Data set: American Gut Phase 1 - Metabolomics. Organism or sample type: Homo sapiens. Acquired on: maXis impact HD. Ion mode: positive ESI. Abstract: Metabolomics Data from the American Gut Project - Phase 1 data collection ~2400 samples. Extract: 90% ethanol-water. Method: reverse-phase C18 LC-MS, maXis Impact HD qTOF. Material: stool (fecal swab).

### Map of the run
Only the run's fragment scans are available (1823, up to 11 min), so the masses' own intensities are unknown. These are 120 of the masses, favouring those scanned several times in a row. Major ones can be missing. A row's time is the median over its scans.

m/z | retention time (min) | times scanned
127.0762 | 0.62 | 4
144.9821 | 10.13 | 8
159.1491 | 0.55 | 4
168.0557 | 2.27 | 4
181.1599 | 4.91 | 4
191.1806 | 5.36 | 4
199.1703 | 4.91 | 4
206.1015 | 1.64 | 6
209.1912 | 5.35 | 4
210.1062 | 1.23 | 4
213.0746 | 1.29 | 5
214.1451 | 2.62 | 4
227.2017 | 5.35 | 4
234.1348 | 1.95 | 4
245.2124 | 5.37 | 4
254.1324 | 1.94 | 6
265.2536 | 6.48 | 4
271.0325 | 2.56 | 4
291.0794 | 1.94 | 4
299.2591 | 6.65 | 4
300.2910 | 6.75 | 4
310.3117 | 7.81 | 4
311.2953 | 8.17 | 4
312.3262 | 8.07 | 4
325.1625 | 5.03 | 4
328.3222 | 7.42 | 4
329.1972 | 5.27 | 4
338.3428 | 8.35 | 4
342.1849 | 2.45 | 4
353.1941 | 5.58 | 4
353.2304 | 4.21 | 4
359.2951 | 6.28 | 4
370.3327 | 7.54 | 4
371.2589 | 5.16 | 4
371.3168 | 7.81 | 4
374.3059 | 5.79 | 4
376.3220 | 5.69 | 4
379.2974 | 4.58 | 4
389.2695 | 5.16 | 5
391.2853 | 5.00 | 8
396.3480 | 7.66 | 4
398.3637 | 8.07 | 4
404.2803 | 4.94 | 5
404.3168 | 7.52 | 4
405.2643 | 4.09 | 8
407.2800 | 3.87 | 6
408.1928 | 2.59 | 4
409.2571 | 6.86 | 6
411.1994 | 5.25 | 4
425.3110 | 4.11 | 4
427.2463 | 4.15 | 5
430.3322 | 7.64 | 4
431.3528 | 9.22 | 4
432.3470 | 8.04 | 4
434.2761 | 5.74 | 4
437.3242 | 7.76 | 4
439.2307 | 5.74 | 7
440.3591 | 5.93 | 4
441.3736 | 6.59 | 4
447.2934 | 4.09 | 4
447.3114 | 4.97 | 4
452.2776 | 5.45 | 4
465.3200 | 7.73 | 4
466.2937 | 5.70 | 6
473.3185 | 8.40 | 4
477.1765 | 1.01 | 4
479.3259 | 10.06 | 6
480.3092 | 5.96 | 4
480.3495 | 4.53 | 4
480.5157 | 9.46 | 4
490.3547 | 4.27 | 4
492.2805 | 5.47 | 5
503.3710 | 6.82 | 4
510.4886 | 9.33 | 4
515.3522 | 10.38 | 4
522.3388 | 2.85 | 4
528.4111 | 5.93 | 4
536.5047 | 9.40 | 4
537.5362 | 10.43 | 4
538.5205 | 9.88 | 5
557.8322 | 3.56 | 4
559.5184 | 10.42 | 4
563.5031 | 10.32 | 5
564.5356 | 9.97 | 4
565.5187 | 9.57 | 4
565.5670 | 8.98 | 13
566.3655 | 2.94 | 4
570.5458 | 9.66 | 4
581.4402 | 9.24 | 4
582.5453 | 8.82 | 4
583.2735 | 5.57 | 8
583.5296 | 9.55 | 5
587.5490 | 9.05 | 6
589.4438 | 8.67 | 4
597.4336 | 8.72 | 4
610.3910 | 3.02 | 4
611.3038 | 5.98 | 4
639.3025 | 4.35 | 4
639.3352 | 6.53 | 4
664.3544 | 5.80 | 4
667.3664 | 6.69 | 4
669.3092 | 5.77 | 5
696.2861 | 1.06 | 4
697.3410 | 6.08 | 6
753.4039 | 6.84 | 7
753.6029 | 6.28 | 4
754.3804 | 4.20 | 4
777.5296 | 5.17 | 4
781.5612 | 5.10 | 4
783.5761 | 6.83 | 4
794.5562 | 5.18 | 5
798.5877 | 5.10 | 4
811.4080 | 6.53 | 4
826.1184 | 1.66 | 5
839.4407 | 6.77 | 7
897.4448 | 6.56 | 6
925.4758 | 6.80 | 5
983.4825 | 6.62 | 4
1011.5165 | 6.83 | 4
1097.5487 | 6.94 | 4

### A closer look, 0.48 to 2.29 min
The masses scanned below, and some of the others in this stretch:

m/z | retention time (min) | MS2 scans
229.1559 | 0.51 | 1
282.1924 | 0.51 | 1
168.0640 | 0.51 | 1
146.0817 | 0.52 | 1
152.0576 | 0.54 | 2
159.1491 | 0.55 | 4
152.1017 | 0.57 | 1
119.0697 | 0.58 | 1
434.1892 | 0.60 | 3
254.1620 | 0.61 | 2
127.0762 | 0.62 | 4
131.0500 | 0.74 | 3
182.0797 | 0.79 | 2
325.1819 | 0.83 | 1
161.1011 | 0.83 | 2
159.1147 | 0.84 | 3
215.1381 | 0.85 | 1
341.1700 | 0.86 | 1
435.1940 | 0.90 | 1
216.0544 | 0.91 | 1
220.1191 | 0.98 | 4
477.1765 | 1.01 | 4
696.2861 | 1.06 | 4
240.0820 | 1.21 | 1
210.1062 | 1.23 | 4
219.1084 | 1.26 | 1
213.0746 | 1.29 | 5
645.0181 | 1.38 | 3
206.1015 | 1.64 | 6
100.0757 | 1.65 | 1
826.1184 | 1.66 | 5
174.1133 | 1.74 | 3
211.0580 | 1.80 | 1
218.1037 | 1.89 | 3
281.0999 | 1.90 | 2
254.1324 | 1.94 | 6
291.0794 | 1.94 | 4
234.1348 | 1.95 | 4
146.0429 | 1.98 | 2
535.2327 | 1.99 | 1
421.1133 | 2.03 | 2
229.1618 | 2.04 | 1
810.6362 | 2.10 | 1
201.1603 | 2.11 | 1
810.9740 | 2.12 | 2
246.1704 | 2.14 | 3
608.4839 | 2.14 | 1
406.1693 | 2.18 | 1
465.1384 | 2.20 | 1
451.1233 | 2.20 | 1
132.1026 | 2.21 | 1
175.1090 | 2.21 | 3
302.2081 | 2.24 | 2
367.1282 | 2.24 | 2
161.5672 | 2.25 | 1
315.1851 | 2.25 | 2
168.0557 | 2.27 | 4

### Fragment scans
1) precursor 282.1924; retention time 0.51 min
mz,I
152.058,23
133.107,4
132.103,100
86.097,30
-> Ion C12H28NO6+, likely [M+H]+ of C12H27NO6; structure open.
Structure candidates for C12H27NO6 [M+H]+, most likely first: OCCOCCOCCOCCN(CCO)CCO (12%); OCCOCCNCCOCCOCCOCCO (6%); something else (82%)
Peak formulas, by exact mass: 86.097 C5H12N+; 132.103 C6H14NO2+

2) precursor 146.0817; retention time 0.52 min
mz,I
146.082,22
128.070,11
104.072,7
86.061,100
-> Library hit: 4-acetamidobutanoate; C6H11NO3; [M+H]+; CC(=O)NCCCC(=O)O. (Carboxylic acids and derivatives).
Peak formulas, by exact mass: 86.061 C4H8NO+ (*CCNC(C)=O); 104.072 C4H10NO2+ (loss of C2H2O); 146.082 precursor

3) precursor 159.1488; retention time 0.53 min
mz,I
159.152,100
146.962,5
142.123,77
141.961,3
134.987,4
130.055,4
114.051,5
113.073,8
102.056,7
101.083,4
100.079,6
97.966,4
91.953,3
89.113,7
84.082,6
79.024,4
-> Ion C8H19N2O+, likely [M+H]+ of C8H18N2O; structure open.
Structure candidates for C8H18N2O [M+H]+, most likely first: putrescine-C4:0, CCCC(=O)NCCCCN (31%); N-isobutyrylputrescine, CC(C)C(=O)NCCCCN (5%); N-(2-aminoethyl)hexanamide, CCCCCC(=O)NCCN (4%); something else (60%)
Peak formulas, by exact mass: 84.082 C5H10N+ (loss of C3H9NO); 142.123 C8H16NO+ (loss of NH3); 159.152 precursor

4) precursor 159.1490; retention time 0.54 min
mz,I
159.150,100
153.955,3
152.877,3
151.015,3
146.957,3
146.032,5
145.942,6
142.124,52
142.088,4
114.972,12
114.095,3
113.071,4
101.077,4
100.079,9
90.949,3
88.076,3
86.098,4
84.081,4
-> Ion C8H19N2O+, likely [M+H]+ of C8H18N2O; structure open.
Peak formulas, by exact mass: 84.081 C5H10N+ (loss of C3H9NO); 86.098 C5H12N+ (loss of C3H7NO); 88.076 C4H10NO+ (loss of C4H9N); 142.124 C8H16NO+ (loss of NH3); 159.150 precursor

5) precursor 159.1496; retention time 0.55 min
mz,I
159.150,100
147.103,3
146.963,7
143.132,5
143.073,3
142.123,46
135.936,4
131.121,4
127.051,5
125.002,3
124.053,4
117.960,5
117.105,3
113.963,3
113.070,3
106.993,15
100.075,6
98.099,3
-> Ion C8H19N2O+, likely [M+H]+ of C8H18N2O; structure open.
Structure candidates for C8H18N2O [M+H]+, most likely first: putrescine-C4:0, CCCC(=O)NCCCCN (13%); N-isobutyrylputrescine, CC(C)C(=O)NCCCCN (4%); something else (83%)
Peak formulas, by exact mass: 100.075 C5H10NO+ (loss of C3H9N); 142.123 C8H16NO+ (loss of NH3); 159.150 precursor

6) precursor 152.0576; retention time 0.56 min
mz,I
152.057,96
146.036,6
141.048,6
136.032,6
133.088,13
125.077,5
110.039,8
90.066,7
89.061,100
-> Tentative composition C5H6N5O+. This scan alone may not settle the call.

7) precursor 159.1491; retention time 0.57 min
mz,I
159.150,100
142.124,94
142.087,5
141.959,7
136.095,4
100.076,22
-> Ion C8H19N2O+, likely [M+H]+ of C8H18N2O; structure open. This scan alone may not settle the call.
Structure candidates for C8H18N2O [M+H]+, most likely first: putrescine-C4:0, CCCC(=O)NCCCCN (8%); N-isobutyrylputrescine, CC(C)C(=O)NCCCCN (3%); something else (89%)
Peak formulas, by exact mass: 100.076 C5H10NO+ (loss of C3H9N); 142.124 C8H16NO+ (loss of NH3); 159.150 precursor

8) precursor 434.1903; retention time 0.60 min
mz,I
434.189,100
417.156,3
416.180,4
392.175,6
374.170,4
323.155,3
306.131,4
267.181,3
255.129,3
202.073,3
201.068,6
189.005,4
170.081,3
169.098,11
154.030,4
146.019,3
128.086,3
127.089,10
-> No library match. Candidate ion formulas, none certain: C21H28N3O7+ 0.10. Mass differences fit H2O to 416.180, C2H4O2 to 374.170. Low-mass fragments fit 127.089 C6H11N2O+.

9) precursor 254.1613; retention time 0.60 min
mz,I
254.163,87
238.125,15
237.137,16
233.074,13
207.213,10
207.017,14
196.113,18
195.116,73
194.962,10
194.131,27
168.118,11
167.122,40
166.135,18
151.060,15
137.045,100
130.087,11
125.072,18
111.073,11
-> Ion formula C11H20N5O2+; adduct and structure open. This scan alone may not settle the call.

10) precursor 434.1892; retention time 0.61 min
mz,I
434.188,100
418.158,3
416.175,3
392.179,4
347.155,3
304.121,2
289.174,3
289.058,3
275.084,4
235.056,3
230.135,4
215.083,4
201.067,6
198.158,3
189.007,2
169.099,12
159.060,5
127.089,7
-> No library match. Formula: undetermined. Mass differences fit C2H2O to 392.179. Low-mass fragments fit 127.089 C6H11N2O+.

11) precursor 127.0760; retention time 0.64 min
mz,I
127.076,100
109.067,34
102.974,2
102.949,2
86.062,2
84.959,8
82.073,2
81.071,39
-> Ion C7H11O2+, likely [M+H]+ of C7H10O2; structure open.
Structure candidates for C7H10O2 [M+H]+, most likely first: CC1CC(C)C(=O)C1=O (30%); 1-Cyclohexene-1-carboxylic acid, O=C(O)C1=CCCCC1 (11%); 3,4-Dimethyl-1,2-cyclopentanedione, CC1CC(=O)C(=O)C1C (5%); 3-Methyl-1,2-cyclohexanedione, CC1CCCC(=O)C1=O (5%); 3,3-dimethylcyclopentane-1,2-dione, CC1(C)CCC(=O)C1=O (3%); something else (46%)
Peak formulas, by exact mass: 81.071 C6H9+ (loss of CH2O2); 109.067 C7H9O+ (loss of H2O); 127.076 precursor

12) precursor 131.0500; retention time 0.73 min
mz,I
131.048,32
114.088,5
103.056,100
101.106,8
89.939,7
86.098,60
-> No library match. Formula: undetermined. Mass differences fit CO to 103.056. Low-mass fragments fit 103.056 C8H7+.

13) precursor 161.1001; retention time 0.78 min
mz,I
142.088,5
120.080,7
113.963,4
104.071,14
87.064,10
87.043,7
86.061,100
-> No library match. Formula: undetermined.

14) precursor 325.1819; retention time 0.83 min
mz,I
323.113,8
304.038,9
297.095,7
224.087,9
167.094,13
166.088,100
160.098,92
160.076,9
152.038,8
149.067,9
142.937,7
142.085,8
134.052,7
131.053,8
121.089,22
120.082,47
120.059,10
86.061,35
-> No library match. Formula: undetermined. Low-mass fragments fit 120.082 C8H10N+, 86.061 C4H8NO+.

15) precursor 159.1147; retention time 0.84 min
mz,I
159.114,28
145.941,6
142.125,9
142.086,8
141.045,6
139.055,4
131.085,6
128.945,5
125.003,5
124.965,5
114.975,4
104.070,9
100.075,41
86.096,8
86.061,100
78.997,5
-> Ion C7H15N2O2+, likely [M+H]+ of C7H14N2O2; structure open. This scan alone may not settle the call.
Peak formulas, by exact mass: 86.061 C4H8NO+ (loss of C3H7NO); 86.096 C5H12N+ (loss of C2H3NO2); 100.075 C5H10NO+ (loss of C2H5NO); 104.070 C4H10NO2+ (loss of C3H5N); 142.086 C7H12NO2+ (loss of NH3); 159.114 precursor

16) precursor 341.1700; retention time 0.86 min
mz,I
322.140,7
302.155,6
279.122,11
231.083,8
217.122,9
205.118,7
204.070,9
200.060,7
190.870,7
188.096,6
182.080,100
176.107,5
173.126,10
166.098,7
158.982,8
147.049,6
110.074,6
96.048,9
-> Tentative composition C14H26N2NaO6+. Another ion of the same compound would help confirm this.
Peak formulas, by exact mass: 182.080 C7H13NNaO3+; 205.118 C8H17N2O4+; 217.122 C12H18NaO2+; 231.083 C8H16NaO6+; 279.122 C13H20NaO5+ (loss of CH6N2O)

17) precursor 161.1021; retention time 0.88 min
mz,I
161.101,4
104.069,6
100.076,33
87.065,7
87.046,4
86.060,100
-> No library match. Candidate ion formulas, none certain: C5H13N4O2+ 0.29. Low-mass fragments fit 86.060 C4H8NO+.

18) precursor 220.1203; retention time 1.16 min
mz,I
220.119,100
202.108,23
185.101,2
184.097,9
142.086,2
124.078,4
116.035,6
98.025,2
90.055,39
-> Ion formula C9H18NO5+; adduct and structure open.
Peak formulas, by exact mass: 90.055 C3H8NO2+; 98.025 C4H4NO2+; 116.035 C4H6NO3+; 124.078 C7H10NO+; 142.086 C7H12NO2+ (loss of C2H6O3); 184.097 C9H14NO3+ (loss of 2 H2O); 202.108 C9H16NO4+ (loss of H2O); 220.119 precursor

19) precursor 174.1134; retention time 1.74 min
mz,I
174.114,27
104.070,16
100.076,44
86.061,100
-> Ion C8H16NO3+, likely [M+H]+ of C8H15NO3; structure open. Likely class: Carboxylic acids and derivatives.
Peak formulas, by exact mass: 86.061 C4H8NO+ (loss of C4H8O2); 100.076 C5H10NO+ (loss of C3H6O2); 104.070 C4H10NO2+ (loss of C4H6O); 174.114 precursor

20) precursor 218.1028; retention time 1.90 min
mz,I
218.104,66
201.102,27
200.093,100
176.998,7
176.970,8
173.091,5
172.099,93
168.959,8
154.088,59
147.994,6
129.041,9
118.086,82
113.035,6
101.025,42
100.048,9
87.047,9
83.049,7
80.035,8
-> Ion C9H16NO5+, likely [M+H]+ of C9H15NO5; structure open. Likely class: Carboxylic acids and derivatives.
Structure candidates for C9H15NO5 [M+H]+, most likely first: 2-(3-carboxypropanoylamino)-3-methylbutanoic acid, CC(C)C(NC(=O)CCC(=O)O)C(=O)O (60%); something else (40%)
Peak formulas, by exact mass: 80.035 CH6NO3+; 83.049 C5H7O+; 101.025 C4H5O3+; 118.086 C5H12NO2+; 154.088 C8H12NO2+ (loss of CH2O2 + H2O); 172.099 C8H14NO3+ (loss of CH2O2); 200.093 C9H14NO4+ (loss of H2O); 218.104 precursor

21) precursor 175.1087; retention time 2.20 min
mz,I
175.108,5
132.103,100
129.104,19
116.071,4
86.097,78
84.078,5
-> Ion C7H15N2O3+, likely [M+H]+ of C7H14N2O3; structure open. Likely class: Carboxylic acids and derivatives. This scan alone may not settle the call.
Structure candidates for C7H14N2O3 [M+H]+, most likely first: CC(C)CC(NC(N)=O)C(=O)O (35%); 2-(carbamoylamino)-3-methylpentanoic acid, CCC(C)C(NC(N)=O)C(=O)O (7%); something else (58%)
Peak formulas, by exact mass: 86.097 C5H12N+ (loss of C2H3NO3); 116.071 C5H10NO2+ (loss of C2H5NO); 129.104 C6H13N2O+ (loss of CH2O2); 132.103 C6H14NO2+ (loss of HNCO); 175.108 precursor

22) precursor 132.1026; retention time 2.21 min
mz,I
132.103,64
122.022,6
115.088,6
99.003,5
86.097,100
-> Ion C6H14NO2+, likely [M+H]+ of C6H13NO2; structure open. Likely class: Carboxylic acids and derivatives.
Structure candidates for C6H13NO2 [M+H]+, most likely first: Isoleucine, CCC(C)C(N)C(=O)O (27%); Leucine, CC(C)CC(N)C(=O)O (5%); something else (68%)
Peak formulas, by exact mass: 86.097 C5H12N+ (loss of CH2O2); 132.103 precursor

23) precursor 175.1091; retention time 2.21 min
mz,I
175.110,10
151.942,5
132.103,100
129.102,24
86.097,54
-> Ion C7H15N2O3+, likely [M+H]+ of C7H14N2O3; structure open. Likely class: Carboxylic acids and derivatives.
Structure candidates for C7H14N2O3 [M+H]+, most likely first: CC(C)CC(NC(N)=O)C(=O)O (43%); 2-(carbamoylamino)-3-methylpentanoic acid, CCC(C)C(NC(N)=O)C(=O)O (9%); something else (48%)
Peak formulas, by exact mass: 86.097 C5H12N+ (loss of C2H3NO3); 129.102 C6H13N2O+ (loss of CH2O2); 132.103 C6H14NO2+ (loss of HNCO); 175.110 precursor

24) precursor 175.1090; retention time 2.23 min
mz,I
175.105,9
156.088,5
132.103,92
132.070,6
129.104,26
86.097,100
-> Ion C7H15N2O3+, likely [M+H]+ of C7H14N2O3; structure open. This scan alone may not settle the call.
Structure candidates for C7H14N2O3 [M+H]+, most likely first: CC(C)CC(NC(N)=O)C(=O)O (31%); 2-(carbamoylamino)-3-methylpentanoic acid, CCC(C)C(NC(N)=O)C(=O)O (6%); something else (63%)
Peak formulas, by exact mass: 86.097 C5H12N+ (loss of C2H3NO3); 129.104 C6H13N2O+ (loss of CH2O2); 132.103 C6H14NO2+ (loss of HNCO)

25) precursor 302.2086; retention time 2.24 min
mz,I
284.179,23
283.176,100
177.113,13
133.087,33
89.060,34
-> Likely magnesium adduct ion: MgC16H31O2Na+.

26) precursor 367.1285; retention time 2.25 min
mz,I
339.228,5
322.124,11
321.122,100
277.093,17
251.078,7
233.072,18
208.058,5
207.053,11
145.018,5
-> Tentative composition C20H19N2O5+. This scan alone may not settle the call.
Peak formulas, by exact mass: 233.072 C15H9N2O+; 321.122 C19H17N2O3+ (loss of CH2O2)

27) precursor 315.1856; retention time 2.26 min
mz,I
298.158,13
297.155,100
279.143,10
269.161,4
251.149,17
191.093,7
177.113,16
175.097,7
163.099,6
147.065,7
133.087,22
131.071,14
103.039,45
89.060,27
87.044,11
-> Likely magnesium adduct ion: MgC15H31O3S+.

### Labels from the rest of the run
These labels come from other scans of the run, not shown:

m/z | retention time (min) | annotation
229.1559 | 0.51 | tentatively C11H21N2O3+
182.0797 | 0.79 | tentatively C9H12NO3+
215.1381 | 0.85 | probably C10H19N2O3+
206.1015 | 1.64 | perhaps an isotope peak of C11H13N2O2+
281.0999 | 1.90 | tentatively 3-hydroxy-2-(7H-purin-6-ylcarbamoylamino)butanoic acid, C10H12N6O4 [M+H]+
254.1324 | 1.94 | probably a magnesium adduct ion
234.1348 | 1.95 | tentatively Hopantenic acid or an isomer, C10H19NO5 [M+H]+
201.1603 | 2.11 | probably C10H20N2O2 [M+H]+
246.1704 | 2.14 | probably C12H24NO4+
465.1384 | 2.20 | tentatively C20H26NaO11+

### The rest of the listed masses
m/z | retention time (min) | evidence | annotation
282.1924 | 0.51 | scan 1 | probably C12H27NO6 [M+H]+
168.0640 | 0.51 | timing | probably [M+Na]+ of the molecule that gives 146.0817 (putatively 4-acetamidobutanoate)
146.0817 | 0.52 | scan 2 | putatively 4-acetamidobutanoate, C6H11NO3 [M+H]+
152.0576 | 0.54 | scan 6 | tentatively C5H6N5O+
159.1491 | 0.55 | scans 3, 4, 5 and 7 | probably C8H18N2O [M+H]+
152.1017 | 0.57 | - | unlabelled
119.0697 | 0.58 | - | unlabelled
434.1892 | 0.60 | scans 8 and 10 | unlabelled
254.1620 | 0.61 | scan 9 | probably C11H20N5O2+
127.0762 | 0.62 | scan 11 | probably C7H10O2 [M+H]+
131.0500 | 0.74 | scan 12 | unlabelled
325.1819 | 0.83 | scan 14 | unlabelled
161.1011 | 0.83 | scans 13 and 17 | unlabelled
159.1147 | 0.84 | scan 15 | probably C7H14N2O2 [M+H]+
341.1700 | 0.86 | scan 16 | tentatively C14H26N2NaO6+
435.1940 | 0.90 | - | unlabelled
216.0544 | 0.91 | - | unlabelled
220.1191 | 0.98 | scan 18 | C9H18NO5+
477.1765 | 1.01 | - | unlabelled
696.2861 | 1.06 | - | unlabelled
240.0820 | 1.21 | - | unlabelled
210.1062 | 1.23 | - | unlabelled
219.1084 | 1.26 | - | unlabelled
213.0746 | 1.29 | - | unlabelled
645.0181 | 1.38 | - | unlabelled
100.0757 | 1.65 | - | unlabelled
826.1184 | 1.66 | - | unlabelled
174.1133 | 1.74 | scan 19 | probably C8H15NO3 [M+H]+
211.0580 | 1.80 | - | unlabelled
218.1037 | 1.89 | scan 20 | probably C9H15NO5 [M+H]+
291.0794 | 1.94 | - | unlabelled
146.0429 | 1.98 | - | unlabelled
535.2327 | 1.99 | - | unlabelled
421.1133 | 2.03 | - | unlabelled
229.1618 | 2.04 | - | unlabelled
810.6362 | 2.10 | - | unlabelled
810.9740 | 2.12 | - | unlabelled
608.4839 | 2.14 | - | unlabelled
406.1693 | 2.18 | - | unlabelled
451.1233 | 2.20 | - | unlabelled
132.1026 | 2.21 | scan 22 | probably C6H13NO2 [M+H]+
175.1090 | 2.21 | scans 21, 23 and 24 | probably C7H14N2O3 [M+H]+
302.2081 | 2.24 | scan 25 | probably a magnesium adduct ion
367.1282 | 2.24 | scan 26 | tentatively C20H19N2O5+
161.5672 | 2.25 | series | likely an ethoxylated polymer, in a series with steps of C2H4O
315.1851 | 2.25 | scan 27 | probably a magnesium adduct ion, in a PEG-type series, so probably a contaminant
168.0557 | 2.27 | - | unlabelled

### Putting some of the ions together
- At 0.52 min, 2 masses probably come from one molecule, putatively 4-acetamidobutanoate (C6H11NO3): 146.0817 [M+H]+ and 168.0640 [M+Na]+.